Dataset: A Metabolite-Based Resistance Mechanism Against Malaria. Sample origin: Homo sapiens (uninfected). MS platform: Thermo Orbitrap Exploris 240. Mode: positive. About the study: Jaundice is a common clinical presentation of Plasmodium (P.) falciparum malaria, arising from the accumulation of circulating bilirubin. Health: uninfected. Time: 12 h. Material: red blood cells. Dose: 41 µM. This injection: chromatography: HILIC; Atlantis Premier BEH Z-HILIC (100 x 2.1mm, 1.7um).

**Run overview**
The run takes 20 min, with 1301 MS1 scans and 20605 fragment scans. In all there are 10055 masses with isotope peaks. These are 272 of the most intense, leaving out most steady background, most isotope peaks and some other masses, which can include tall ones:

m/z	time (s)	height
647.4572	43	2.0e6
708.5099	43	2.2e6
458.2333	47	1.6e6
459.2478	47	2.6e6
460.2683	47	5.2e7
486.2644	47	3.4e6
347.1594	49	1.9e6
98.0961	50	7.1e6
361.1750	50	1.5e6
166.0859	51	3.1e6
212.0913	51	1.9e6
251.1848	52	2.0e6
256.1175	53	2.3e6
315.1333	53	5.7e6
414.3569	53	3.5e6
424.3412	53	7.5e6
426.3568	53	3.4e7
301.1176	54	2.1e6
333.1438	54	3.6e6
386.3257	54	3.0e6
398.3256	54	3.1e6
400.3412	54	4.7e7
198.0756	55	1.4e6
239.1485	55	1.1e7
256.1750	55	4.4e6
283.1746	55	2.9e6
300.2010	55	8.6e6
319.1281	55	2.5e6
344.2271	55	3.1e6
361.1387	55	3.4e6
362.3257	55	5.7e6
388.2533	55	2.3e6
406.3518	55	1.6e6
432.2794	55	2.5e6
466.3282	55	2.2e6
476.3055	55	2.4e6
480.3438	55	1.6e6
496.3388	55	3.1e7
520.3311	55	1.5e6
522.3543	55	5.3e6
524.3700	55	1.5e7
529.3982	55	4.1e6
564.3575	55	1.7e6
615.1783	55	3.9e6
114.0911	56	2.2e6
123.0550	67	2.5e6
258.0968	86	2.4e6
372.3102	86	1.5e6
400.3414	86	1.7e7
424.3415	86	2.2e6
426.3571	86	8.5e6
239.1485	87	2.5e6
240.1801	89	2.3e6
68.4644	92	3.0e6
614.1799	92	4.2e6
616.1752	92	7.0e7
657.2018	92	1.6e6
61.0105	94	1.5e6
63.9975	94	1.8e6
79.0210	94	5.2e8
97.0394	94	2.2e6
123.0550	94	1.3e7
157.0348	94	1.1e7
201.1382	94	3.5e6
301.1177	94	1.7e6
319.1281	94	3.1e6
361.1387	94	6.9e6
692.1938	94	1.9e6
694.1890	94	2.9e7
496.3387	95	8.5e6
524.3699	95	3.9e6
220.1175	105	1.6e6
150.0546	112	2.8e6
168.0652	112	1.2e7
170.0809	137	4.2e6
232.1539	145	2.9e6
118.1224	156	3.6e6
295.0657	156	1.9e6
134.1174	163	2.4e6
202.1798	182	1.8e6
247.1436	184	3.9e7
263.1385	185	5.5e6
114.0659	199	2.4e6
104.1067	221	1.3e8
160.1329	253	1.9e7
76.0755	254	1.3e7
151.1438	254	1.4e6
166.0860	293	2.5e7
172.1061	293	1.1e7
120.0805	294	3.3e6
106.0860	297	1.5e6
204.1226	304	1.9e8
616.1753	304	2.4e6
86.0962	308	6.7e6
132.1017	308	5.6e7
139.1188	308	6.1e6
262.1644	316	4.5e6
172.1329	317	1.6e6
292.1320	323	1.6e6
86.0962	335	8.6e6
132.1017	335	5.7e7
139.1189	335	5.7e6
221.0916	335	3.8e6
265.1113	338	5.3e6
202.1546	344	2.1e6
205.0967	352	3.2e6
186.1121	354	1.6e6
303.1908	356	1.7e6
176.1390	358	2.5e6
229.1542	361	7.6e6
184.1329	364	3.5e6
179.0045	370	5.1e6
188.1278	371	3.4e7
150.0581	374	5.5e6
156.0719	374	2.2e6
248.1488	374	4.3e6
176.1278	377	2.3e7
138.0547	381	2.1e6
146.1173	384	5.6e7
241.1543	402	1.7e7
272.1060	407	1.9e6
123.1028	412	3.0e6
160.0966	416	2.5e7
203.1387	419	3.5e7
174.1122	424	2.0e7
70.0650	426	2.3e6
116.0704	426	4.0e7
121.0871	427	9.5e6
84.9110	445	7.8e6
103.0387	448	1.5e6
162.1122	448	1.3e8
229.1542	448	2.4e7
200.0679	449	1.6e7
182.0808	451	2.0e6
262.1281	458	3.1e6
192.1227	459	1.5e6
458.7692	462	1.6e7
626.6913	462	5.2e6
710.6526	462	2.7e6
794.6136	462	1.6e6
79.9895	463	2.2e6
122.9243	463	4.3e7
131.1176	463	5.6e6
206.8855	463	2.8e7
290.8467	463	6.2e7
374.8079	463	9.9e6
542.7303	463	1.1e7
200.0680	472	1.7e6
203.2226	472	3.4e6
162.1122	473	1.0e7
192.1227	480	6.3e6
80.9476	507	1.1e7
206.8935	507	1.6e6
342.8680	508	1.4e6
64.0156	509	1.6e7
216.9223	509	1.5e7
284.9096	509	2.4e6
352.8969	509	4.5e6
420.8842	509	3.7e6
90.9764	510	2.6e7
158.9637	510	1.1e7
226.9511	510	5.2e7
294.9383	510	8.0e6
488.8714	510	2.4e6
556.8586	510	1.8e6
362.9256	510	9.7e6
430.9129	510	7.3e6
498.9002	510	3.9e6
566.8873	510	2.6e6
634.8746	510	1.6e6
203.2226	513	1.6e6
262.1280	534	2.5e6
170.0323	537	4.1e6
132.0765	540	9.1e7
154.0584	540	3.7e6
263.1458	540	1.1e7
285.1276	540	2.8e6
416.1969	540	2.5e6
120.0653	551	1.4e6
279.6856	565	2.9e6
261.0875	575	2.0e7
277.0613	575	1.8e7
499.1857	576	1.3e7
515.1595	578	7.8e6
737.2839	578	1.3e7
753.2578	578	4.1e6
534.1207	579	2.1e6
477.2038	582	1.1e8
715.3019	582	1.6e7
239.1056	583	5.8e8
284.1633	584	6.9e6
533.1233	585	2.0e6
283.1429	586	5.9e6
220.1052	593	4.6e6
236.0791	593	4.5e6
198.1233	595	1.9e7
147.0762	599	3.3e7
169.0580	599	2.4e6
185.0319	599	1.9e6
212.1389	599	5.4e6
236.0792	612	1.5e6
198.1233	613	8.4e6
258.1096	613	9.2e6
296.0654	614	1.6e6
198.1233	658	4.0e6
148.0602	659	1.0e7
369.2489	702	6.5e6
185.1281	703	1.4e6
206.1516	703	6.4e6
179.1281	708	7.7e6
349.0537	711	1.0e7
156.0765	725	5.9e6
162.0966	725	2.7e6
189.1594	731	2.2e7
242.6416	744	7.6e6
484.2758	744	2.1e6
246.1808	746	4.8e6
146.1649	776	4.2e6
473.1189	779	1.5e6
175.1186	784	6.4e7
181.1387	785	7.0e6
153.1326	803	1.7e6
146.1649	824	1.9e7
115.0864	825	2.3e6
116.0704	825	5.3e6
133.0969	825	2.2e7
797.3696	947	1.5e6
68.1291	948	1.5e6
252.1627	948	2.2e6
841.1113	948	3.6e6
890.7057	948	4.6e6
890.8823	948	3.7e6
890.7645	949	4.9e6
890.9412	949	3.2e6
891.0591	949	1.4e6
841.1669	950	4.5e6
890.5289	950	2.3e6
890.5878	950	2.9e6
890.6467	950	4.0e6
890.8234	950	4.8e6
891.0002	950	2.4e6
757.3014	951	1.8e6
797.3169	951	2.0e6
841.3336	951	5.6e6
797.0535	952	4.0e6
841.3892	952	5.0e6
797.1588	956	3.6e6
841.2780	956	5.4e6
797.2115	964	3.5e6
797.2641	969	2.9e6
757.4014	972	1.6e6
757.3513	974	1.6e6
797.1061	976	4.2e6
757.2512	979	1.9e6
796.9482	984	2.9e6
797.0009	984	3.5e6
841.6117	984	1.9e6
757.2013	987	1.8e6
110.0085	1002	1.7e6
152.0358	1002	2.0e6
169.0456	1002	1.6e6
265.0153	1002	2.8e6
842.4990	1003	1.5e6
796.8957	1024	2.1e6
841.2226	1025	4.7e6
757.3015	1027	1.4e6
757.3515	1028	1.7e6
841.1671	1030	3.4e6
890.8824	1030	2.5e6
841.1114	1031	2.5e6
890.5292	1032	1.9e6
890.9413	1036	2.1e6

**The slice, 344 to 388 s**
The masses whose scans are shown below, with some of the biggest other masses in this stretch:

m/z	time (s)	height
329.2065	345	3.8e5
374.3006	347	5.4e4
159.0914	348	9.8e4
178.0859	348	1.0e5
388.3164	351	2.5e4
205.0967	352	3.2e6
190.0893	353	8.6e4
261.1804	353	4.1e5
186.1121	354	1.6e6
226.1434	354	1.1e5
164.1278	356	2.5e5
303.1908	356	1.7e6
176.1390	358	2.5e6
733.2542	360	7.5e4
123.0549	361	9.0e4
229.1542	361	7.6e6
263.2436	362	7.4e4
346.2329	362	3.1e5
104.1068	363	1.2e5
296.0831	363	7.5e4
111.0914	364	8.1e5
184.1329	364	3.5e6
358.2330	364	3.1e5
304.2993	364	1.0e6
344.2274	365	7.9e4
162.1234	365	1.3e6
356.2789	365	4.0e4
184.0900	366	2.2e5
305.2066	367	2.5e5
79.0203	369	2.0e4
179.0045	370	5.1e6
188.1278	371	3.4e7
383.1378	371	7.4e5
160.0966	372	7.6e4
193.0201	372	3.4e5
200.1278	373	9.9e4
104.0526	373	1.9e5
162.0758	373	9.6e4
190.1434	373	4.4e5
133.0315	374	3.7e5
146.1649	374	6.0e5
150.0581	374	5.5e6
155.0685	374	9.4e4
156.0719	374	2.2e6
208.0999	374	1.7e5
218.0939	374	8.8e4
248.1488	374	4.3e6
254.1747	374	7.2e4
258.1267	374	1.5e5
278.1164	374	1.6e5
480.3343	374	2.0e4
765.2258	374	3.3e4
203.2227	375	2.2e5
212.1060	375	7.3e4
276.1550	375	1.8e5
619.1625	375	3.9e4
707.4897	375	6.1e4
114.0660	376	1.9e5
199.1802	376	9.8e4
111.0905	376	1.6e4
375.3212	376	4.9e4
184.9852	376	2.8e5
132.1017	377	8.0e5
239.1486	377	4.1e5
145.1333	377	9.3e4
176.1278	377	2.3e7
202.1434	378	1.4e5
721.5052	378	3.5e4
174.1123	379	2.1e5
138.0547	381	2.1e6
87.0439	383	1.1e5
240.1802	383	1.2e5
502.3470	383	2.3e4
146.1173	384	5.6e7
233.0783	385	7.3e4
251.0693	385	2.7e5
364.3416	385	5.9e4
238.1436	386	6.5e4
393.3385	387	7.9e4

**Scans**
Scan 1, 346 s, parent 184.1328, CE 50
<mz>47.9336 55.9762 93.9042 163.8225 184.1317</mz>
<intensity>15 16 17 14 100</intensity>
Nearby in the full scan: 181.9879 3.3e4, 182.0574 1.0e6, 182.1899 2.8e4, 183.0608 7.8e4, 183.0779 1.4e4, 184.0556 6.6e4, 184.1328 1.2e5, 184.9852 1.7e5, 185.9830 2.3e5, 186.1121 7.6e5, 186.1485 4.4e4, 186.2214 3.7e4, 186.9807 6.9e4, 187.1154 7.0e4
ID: Ion formula probably C10H18NO2+.

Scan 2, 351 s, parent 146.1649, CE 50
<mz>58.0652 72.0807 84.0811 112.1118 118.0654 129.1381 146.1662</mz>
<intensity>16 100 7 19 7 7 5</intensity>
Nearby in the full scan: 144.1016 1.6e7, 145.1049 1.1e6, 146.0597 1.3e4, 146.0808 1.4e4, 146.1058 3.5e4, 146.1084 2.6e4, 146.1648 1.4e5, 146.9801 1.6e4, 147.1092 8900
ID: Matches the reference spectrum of spermidine. Formula C7H19N3, ion [M+H]+, structure NCCCCNCCCN. Class: Organonitrogen compounds.
Fragment ions: 146.1662 = precursor; 129.1381 = C7H17N2+ (loss of NH3); 72.0807 = C4H10N+ (loss of C3H10N2); 58.0652 = C3H8N+ (loss of C4H12N2)

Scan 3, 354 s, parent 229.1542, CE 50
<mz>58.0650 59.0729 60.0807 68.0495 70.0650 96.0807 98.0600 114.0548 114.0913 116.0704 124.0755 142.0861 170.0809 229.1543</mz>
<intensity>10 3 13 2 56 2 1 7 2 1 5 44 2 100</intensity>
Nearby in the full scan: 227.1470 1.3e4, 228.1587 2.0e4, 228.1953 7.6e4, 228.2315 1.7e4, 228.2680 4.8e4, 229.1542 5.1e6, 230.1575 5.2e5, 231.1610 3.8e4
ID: Ion formula C11H21N2O3+; adduct and structure open. Estimated probability 0.99. Class: Carboxylic acids and derivatives.
Fragment ions: 229.1543 = precursor; 142.0861 = C7H12NO2+ (loss of C4H9NO); 124.0755 = C7H10NO+; 114.0548 = C5H8NO2+; 96.0807 = C6H10N+; 70.0650 = C4H8N+; 60.0807 = C3H10N+; 58.0650 = C3H8N+

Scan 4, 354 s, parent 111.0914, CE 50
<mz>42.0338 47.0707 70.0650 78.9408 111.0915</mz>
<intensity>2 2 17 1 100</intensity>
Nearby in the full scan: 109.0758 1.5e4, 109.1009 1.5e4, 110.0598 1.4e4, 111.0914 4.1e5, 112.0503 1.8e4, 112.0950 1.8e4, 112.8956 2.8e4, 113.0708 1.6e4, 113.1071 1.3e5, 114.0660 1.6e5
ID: Ion formula C6H11N2+; adduct and structure open. Estimated probability 0.99.
Fragment ions: 111.0915 = precursor; 70.0650 = C4H8N+ (loss of C2H3N); 42.0338 = C2H4N+ (loss of C4H7N)

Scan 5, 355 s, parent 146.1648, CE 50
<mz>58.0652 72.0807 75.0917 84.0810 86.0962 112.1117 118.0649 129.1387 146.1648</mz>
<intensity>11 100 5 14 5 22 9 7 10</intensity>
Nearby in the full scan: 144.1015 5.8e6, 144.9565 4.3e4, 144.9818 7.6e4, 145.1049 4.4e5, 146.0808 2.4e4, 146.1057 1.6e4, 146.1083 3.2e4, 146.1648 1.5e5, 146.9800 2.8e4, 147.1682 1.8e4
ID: [M+H]+, C7H19N3, NCCCCNCCCN, spermidine [level 2]. Belongs to Organic nitrogen compounds / Organonitrogen compounds.
Fragment ions: 146.1648 = precursor; 129.1387 = C7H17N2+ (loss of NH3); 75.0917 = C3H11N2+ (loss of C4H9N); 72.0807 = C4H10N+ (loss of C3H10N2); 58.0652 = C3H8N+ (loss of C4H12N2)

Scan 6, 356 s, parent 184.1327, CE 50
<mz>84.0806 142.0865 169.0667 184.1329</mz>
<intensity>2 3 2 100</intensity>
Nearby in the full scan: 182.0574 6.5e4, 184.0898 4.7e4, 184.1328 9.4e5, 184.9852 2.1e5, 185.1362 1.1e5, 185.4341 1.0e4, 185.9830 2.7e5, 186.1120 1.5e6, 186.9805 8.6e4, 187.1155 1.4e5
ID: Ion formula C10H18NO2+; adduct and structure open. Estimated probability 0.99.
Fragment ions: 184.1329 = precursor; 142.0865 = C7H12NO2+ (loss of C3H6); 84.0806 = C5H10N+

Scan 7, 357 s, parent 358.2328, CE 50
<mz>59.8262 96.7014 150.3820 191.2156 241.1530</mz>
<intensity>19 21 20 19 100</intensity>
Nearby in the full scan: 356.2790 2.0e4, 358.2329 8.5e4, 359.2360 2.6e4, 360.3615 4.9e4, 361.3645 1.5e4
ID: Ion formula probably C17H32N3O5+. A better scan would help confirm this.

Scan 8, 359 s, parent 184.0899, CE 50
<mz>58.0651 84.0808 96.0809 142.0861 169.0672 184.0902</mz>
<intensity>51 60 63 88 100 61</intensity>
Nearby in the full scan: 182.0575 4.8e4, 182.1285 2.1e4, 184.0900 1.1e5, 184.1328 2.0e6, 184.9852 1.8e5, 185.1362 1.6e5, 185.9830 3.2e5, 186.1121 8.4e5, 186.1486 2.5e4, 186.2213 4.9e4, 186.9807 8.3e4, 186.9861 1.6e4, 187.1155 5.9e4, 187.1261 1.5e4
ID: Ion formula C8H14N3S+; adduct and structure open. Estimated probability 0.92.
Fragment ions: 184.0902 = precursor; 169.0672 = C7H11N3S+•; 96.0809 = C6H10N+ (loss of C2H4N2S); 84.0808 = C5H10N+; 58.0651 = C3H8N+

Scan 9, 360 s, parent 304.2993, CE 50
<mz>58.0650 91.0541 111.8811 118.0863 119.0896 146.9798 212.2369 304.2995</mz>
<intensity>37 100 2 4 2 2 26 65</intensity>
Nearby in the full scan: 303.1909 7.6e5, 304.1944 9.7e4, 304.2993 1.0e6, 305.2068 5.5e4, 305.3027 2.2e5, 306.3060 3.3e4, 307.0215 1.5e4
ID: Ion formula C21H38N+; adduct and structure open. Estimated probability 1.00.
Fragment ions: 304.2995 = precursor; 212.2369 = C14H30N+ (loss of C7H8); 91.0541 = C7H7+; 58.0650 = C3H8N+

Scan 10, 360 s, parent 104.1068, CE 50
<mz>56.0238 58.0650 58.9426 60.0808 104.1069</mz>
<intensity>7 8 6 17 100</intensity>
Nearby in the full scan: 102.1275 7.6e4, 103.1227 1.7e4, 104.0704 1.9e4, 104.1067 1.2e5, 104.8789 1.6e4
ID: Ion formula C5H14NO+; adduct and structure open. Estimated probability 1.00. Class: Organonitrogen compounds.
Fragment ions: 104.1069 = precursor; 60.0808 = C3H10N+ (loss of C2H4O); 58.0650 = C3H8N+ (loss of C2H6O)

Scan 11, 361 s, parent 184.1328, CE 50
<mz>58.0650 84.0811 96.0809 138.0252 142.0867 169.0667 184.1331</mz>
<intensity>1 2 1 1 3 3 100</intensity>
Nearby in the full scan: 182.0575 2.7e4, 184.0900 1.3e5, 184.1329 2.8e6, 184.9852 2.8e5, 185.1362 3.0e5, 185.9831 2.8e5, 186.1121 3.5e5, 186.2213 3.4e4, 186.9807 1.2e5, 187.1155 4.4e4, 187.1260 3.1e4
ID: Ion formula C10H18NO2+; adduct and structure open. Estimated probability 0.98.
Fragment ions: 184.1331 = precursor; 142.0867 = C7H12NO2+ (loss of C3H6); 96.0809 = C6H10N+ (loss of C4H8O2); 84.0811 = C5H10N+; 58.0650 = C3H8N+

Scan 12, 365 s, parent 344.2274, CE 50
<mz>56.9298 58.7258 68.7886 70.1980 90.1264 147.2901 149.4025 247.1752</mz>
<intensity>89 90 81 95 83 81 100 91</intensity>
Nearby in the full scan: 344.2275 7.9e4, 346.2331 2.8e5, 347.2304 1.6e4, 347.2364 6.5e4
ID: Ion formula probably C14H34NO8+. A better scan would help confirm this. Much of the strong signal is not assigned to this ion.

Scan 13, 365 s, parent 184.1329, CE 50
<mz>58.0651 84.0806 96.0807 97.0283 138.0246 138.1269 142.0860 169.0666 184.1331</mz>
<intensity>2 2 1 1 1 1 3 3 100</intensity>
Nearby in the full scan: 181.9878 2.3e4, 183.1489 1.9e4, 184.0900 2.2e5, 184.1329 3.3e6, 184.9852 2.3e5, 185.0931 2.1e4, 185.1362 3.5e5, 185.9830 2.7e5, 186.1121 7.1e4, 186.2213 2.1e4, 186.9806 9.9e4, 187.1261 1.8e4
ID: Ion formula C10H18NO2+; adduct and structure open. Estimated probability 0.98.
Fragment ions: 184.1331 = precursor; 142.0860 = C7H12NO2+ (loss of C3H6); 138.1269 = C9H16N+ (loss of CH2O2); 97.0283 = C5H5O2+ (loss of C5H13N); 96.0807 = C6H10N+ (loss of C4H8O2); 84.0806 = C5H10N+; 58.0651 = C3H8N+

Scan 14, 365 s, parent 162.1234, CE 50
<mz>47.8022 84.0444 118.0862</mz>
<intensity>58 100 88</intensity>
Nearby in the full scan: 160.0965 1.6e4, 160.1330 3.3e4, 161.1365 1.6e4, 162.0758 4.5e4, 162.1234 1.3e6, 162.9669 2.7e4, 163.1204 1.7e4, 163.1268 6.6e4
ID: Ion formula C6H16N3O2+; adduct and structure open. Estimated probability 0.93.
Fragment ions: 118.0862 = C5H12NO2+ (loss of CH4N2); 84.0444 = C4H6NO+

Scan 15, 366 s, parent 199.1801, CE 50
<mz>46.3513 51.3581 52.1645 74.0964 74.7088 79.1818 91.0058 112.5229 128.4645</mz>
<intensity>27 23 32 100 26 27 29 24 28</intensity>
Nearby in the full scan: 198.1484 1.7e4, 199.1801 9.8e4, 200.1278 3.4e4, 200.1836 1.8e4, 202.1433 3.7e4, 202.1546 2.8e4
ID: Ion formula C11H23N2O+; adduct and structure open. A better scan would help confirm this. Much of the strong signal is not assigned to this ion.

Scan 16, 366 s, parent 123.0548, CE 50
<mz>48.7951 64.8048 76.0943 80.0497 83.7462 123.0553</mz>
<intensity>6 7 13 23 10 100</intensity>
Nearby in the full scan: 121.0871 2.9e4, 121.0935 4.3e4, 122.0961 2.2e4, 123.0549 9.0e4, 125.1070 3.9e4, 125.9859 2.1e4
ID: Ion formula C6H7N2O+; adduct and structure open. A better scan would help confirm this.

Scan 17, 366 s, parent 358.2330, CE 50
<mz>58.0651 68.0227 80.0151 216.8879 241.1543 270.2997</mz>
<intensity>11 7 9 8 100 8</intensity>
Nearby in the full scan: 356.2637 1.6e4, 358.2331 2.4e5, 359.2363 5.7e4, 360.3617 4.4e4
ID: Ion formula probably C17H32N3O5+. A better scan would help confirm this. Estimated probability 0.85.
Fragment ions: 241.1543 = C12H21N2O3+; 58.0651 = C3H8N+

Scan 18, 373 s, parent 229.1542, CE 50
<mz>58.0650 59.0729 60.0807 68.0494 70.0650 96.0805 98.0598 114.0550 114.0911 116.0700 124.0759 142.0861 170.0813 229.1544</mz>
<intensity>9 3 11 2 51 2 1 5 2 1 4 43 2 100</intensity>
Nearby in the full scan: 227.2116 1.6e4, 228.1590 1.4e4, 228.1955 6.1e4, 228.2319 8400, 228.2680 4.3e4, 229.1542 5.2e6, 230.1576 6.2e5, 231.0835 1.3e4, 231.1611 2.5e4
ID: Tentatively Tmap, CC(C(=O)N1CCCC1C(=O)[O-])[N+](C)(C)C (C11H21N2O3, [M]+). Estimated probability 0.70. Class: Carboxylic acids and derivatives.
Fragment ions: 229.1544 = precursor; 142.0861 = C7H12NO2+ (loss of C4H9NO); 124.0759 = C7H10NO+; 114.0550 = C5H8NO2+; 70.0650 = C4H8N+; 60.0807 = C3H10N+; 58.0650 = C3H8N+
Chance of each structure for C11H20N2O3 [M]+: 0.70 Tmap, CC(C(=O)N1CCCC1C(=O)[O-])[N+](C)(C)C; 0.30 something else

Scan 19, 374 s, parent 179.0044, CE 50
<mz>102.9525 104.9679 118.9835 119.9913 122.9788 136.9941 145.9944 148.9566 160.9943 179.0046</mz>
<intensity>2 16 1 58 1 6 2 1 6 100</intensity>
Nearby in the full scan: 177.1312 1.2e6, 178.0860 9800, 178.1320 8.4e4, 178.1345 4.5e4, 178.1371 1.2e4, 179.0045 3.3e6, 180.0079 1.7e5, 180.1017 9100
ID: Likely inorganic or metal-containing ion. A better scan would help confirm this. Estimated probability 0.78.

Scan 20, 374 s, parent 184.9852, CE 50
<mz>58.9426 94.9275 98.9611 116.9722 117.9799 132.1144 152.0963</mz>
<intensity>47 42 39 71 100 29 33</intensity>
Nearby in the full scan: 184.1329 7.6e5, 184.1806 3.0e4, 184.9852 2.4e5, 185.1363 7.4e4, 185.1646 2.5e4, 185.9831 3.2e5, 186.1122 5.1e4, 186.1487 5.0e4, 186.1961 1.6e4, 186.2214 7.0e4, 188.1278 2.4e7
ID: Likely inorganic or metal-containing ion. Estimated probability 0.80.

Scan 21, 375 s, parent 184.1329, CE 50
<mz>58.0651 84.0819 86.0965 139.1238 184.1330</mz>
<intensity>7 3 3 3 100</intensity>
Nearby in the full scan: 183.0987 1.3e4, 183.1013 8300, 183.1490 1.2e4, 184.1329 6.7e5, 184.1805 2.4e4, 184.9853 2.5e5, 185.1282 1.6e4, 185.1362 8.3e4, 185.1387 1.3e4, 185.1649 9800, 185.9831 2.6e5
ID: C10H18NO2+; most likely C10H17NO2 as [M+H]+. No structure assigned. Estimated probability 0.72.
Fragment ions: 184.1330 = precursor; 86.0965 = C5H12N+ (loss of C5H6O2); 58.0651 = C3H8N+

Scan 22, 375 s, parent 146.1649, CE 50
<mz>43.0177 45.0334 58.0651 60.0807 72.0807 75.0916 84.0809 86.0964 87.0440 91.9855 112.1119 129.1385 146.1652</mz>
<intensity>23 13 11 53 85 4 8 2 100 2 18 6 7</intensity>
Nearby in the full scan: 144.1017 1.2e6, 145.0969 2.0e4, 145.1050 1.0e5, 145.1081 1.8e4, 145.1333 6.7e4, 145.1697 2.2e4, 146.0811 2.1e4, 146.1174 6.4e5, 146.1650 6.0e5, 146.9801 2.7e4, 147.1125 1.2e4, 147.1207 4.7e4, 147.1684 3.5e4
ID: Ion formula C7H20N3+; adduct and structure open. The spectrum may be mixed.

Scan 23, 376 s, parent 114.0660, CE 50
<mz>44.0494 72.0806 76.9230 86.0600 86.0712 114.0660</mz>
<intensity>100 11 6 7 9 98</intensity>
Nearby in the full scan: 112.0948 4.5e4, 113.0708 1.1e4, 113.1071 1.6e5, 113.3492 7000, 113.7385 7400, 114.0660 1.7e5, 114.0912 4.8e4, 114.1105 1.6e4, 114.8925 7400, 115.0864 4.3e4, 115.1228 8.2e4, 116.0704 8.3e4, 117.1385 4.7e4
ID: Likely Creatinine, CN1CC(=O)NC1=N (C4H7N3O, [M+H]+). Estimated probability 0.87.
Fragment ions: 114.0660 = precursor; 86.0712 = C3H8N3+ (loss of CO); 44.0494 = C2H6N+ (loss of C2H2N2O)
Chance of each structure for C4H7N3O [M+H]+: 0.87 Creatinine, CN1CC(=O)NC1=N; 0.13 something else

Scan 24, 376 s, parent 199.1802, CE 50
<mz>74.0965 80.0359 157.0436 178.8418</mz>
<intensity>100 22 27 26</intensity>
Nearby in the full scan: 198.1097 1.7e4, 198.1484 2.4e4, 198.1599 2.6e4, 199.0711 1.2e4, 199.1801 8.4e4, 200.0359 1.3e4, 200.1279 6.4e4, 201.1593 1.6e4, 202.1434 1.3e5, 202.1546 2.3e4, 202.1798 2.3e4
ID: C11H23N2O+; most likely C11H22N2O as [M+H]+. No structure assigned. Estimated probability 0.79.
Fragment ions: 74.0965 = C4H12N+
Chance of each structure for C11H22N2O [M+H]+: 0.15 1-butyl-3-cyclohexylurea, CCCCNC(=O)NC1CCCCC1; 0.85 something else

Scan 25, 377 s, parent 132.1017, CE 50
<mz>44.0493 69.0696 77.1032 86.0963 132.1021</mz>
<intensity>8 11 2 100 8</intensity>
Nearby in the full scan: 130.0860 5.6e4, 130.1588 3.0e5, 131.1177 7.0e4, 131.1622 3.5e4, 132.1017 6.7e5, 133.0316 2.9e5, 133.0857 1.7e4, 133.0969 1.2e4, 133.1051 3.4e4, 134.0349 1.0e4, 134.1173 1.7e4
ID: [M+H]+ of C6H13NO2; probably Leucine, CC(C)CC(N)C(=O)O or a near isomer. Estimated probability 0.82. Class: Carboxylic acids and derivatives.
Fragment ions: 132.1021 = precursor; 86.0963 = C5H12N+ (loss of CH2O2); 69.0696 = C5H9+ (loss of CH5NO2); 44.0493 = C2H6N+ (loss of C4H8O2)

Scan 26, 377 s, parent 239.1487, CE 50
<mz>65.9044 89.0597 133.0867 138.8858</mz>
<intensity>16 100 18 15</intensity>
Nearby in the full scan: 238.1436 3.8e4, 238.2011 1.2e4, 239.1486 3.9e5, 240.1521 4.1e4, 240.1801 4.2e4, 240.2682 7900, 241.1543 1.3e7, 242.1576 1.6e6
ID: Tentatively pentaethylene glycol, OCCOCCOCCOCCOCCO (C10H22O6, [M+H]+). Estimated probability 0.59.
Fragment ions: 133.0867 = C6H13O3+; 89.0597 = C4H9O2+
Chance of each structure for C10H22O6 [M+H]+: 0.59 pentaethylene glycol, OCCOCCOCCOCCOCCO; 0.41 something else

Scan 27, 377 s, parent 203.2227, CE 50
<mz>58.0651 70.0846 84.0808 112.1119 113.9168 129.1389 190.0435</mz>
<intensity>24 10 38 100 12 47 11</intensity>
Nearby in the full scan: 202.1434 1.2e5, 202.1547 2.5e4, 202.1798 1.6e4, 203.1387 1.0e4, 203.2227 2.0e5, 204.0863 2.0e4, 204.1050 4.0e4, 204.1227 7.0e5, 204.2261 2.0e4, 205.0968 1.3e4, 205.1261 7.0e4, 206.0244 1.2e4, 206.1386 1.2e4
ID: [M+H]+ of C10H26N4: Spermine, NCCCNCCCCNCCCN. Much of the strong signal is not assigned to this ion.

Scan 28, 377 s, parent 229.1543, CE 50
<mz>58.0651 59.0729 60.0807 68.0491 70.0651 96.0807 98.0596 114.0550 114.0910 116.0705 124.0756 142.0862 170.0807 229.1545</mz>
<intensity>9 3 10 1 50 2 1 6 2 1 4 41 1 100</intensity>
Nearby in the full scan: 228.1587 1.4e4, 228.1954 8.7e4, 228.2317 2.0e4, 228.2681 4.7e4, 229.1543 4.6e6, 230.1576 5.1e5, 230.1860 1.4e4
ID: Tentatively Tmap, CC(C(=O)N1CCCC1C(=O)[O-])[N+](C)(C)C (C11H21N2O3, [M]+). Estimated probability 0.70. Class: Carboxylic acids and derivatives.
Fragment ions: 229.1545 = precursor; 142.0862 = C7H12NO2+ (loss of C4H9NO); 124.0756 = C7H10NO+; 114.0550 = C5H8NO2+; 96.0807 = C6H10N+; 70.0651 = C4H8N+; 60.0807 = C3H10N+; 58.0651 = C3H8N+
Chance of each structure for C11H20N2O3 [M]+: 0.70 Tmap, CC(C(=O)N1CCCC1C(=O)[O-])[N+](C)(C)C; 0.30 something else

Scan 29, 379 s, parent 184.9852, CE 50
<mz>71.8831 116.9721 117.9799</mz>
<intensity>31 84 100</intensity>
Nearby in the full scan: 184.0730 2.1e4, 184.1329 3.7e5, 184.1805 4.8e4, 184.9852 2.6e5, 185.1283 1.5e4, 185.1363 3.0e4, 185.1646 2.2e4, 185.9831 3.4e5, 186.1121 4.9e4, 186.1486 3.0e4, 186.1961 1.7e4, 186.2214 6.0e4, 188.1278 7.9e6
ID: Likely inorganic or metal-containing ion. A better scan would help confirm this. Estimated probability 0.78.

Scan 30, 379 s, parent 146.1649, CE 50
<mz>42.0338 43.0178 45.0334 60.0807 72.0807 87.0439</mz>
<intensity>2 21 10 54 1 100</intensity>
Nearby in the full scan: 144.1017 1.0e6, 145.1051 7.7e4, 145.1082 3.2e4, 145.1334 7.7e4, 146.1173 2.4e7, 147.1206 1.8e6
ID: Ion formula C7H20N3+; adduct and structure open. The spectrum may be mixed.

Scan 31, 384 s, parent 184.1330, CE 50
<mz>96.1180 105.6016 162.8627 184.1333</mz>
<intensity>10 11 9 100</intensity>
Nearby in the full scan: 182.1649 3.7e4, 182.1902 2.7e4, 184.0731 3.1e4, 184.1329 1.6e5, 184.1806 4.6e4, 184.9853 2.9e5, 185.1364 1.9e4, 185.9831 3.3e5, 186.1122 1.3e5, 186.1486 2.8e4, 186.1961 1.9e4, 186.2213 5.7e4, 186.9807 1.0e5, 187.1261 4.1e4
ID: Ion formula probably C10H18NO2+. A better scan would help confirm this.

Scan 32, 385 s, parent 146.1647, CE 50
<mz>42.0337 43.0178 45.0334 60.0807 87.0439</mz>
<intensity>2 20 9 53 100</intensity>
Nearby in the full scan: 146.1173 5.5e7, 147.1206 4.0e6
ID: Ion formula C7H20N3+; adduct and structure open. The spectrum may be mixed.

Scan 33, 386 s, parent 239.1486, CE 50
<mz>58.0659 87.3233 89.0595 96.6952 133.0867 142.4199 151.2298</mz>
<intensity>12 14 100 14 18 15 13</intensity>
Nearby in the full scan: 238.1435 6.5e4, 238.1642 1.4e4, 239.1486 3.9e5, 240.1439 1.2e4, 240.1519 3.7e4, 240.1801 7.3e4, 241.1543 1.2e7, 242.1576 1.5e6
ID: Tentatively pentaethylene glycol, OCCOCCOCCOCCOCCO (C10H22O6, [M+H]+). Estimated probability 0.66.
Fragment ions: 133.0867 = C6H13O3+; 89.0595 = C4H9O2+
Chance of each structure for C10H22O6 [M+H]+: 0.66 pentaethylene glycol, OCCOCCOCCOCCOCCO; 0.34 something else

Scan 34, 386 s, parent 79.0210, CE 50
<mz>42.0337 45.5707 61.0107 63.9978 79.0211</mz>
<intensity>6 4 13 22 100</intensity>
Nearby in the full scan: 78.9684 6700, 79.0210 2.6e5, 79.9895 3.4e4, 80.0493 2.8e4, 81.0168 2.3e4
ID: Likely Dimethyl sulfoxide, C[S+](C)[O-] (C2H6OS, [M+H]+). Estimated probability 0.88.
Fragment ions: 79.0211 = precursor; 61.0107 = C2H5S+ (loss of H2O)
Chance of each structure for C2H6OS [M+H]+: 0.88 Dimethyl sulfoxide, C[S+](C)[O-]; 0.12 something else

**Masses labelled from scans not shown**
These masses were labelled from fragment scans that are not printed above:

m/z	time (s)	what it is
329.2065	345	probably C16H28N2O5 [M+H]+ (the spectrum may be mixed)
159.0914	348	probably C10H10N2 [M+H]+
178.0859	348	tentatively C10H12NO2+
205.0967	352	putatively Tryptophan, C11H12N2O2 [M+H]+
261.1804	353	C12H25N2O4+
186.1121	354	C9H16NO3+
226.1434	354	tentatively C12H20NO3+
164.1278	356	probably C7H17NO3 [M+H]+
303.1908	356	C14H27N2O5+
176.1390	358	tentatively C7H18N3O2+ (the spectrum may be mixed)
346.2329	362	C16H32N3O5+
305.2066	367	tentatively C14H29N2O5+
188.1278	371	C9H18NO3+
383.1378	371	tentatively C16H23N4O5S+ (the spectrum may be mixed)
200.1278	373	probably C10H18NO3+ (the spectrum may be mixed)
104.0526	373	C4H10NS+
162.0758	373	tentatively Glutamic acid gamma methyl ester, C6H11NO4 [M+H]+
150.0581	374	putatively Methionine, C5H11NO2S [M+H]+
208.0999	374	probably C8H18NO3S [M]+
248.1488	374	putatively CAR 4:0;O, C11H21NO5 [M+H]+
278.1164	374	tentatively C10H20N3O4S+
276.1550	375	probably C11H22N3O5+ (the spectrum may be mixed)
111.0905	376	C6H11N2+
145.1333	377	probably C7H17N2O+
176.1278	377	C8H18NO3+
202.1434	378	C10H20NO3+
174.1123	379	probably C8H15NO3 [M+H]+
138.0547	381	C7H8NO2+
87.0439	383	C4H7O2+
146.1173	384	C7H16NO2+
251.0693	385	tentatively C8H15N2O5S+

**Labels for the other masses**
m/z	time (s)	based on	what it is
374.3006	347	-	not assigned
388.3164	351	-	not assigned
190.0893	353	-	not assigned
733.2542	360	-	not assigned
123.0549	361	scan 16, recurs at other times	probably C6H7N2O+ (perhaps background, or a peak's tail)
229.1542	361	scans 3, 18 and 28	tentatively Tmap, C11H21N2O3 [M]+
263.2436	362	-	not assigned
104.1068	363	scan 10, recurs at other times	C5H14NO+ (perhaps background, or a peak's tail)
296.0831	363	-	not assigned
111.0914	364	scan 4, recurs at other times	C6H11N2+ (perhaps background, or a peak's tail)
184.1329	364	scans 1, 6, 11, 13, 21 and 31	probably C10H17NO2 [M+H]+
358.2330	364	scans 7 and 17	tentatively C17H32N3O5+
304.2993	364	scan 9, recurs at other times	C21H38N+ (perhaps background, or a peak's tail)
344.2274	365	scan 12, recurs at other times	tentatively C14H34NO8+ (the spectrum may be mixed) (perhaps background, or a peak's tail)
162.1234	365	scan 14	C6H16N3O2+
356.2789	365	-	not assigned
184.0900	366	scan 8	C8H14N3S+
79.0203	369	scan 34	likely Dimethyl sulfoxide, C2H6OS [M+H]+, usually a lab contaminant
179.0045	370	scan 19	probably an inorganic or metal-containing ion
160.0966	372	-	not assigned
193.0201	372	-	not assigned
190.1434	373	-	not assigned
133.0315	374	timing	probably [M+H-NH3]+ of the molecule that gives 150.0581 (putatively Methionine)
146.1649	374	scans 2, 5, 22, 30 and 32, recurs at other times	putatively spermidine, C7H19N3 [M+H]+ (perhaps background, or a peak's tail)
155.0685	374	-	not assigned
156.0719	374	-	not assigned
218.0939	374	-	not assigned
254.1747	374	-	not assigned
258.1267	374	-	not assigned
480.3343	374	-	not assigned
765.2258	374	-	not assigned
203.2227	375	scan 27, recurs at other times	likely Spermine, C10H26N4 [M+H]+ (the spectrum may be mixed) (perhaps background, or a peak's tail)
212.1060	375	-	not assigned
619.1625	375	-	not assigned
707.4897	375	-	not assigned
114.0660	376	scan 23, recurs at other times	likely Creatinine, C4H7N3O [M+H]+ (perhaps background, or a peak's tail)
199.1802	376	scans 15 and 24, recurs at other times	probably C11H22N2O [M+H]+ (perhaps background, or a peak's tail)
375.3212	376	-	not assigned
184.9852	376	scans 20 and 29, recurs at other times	probably an inorganic or metal-containing ion (perhaps background, or a peak's tail)
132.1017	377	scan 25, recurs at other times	likely Leucine or an isomer, C6H13NO2 [M+H]+ (perhaps background, or a peak's tail)
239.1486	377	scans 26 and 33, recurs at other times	tentatively pentaethylene glycol, C10H22O6 [M+H]+, usually a lab contaminant (perhaps background, or a peak's tail)
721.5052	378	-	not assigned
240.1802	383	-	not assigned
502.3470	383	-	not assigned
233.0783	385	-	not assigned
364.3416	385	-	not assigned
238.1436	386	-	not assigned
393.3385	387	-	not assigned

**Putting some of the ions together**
- At 374 s, 2 masses probably come from one molecule, putatively Methionine (C5H11NO2S): 150.0581 [M+H]+ and 133.0315 [M+H-NH3]+.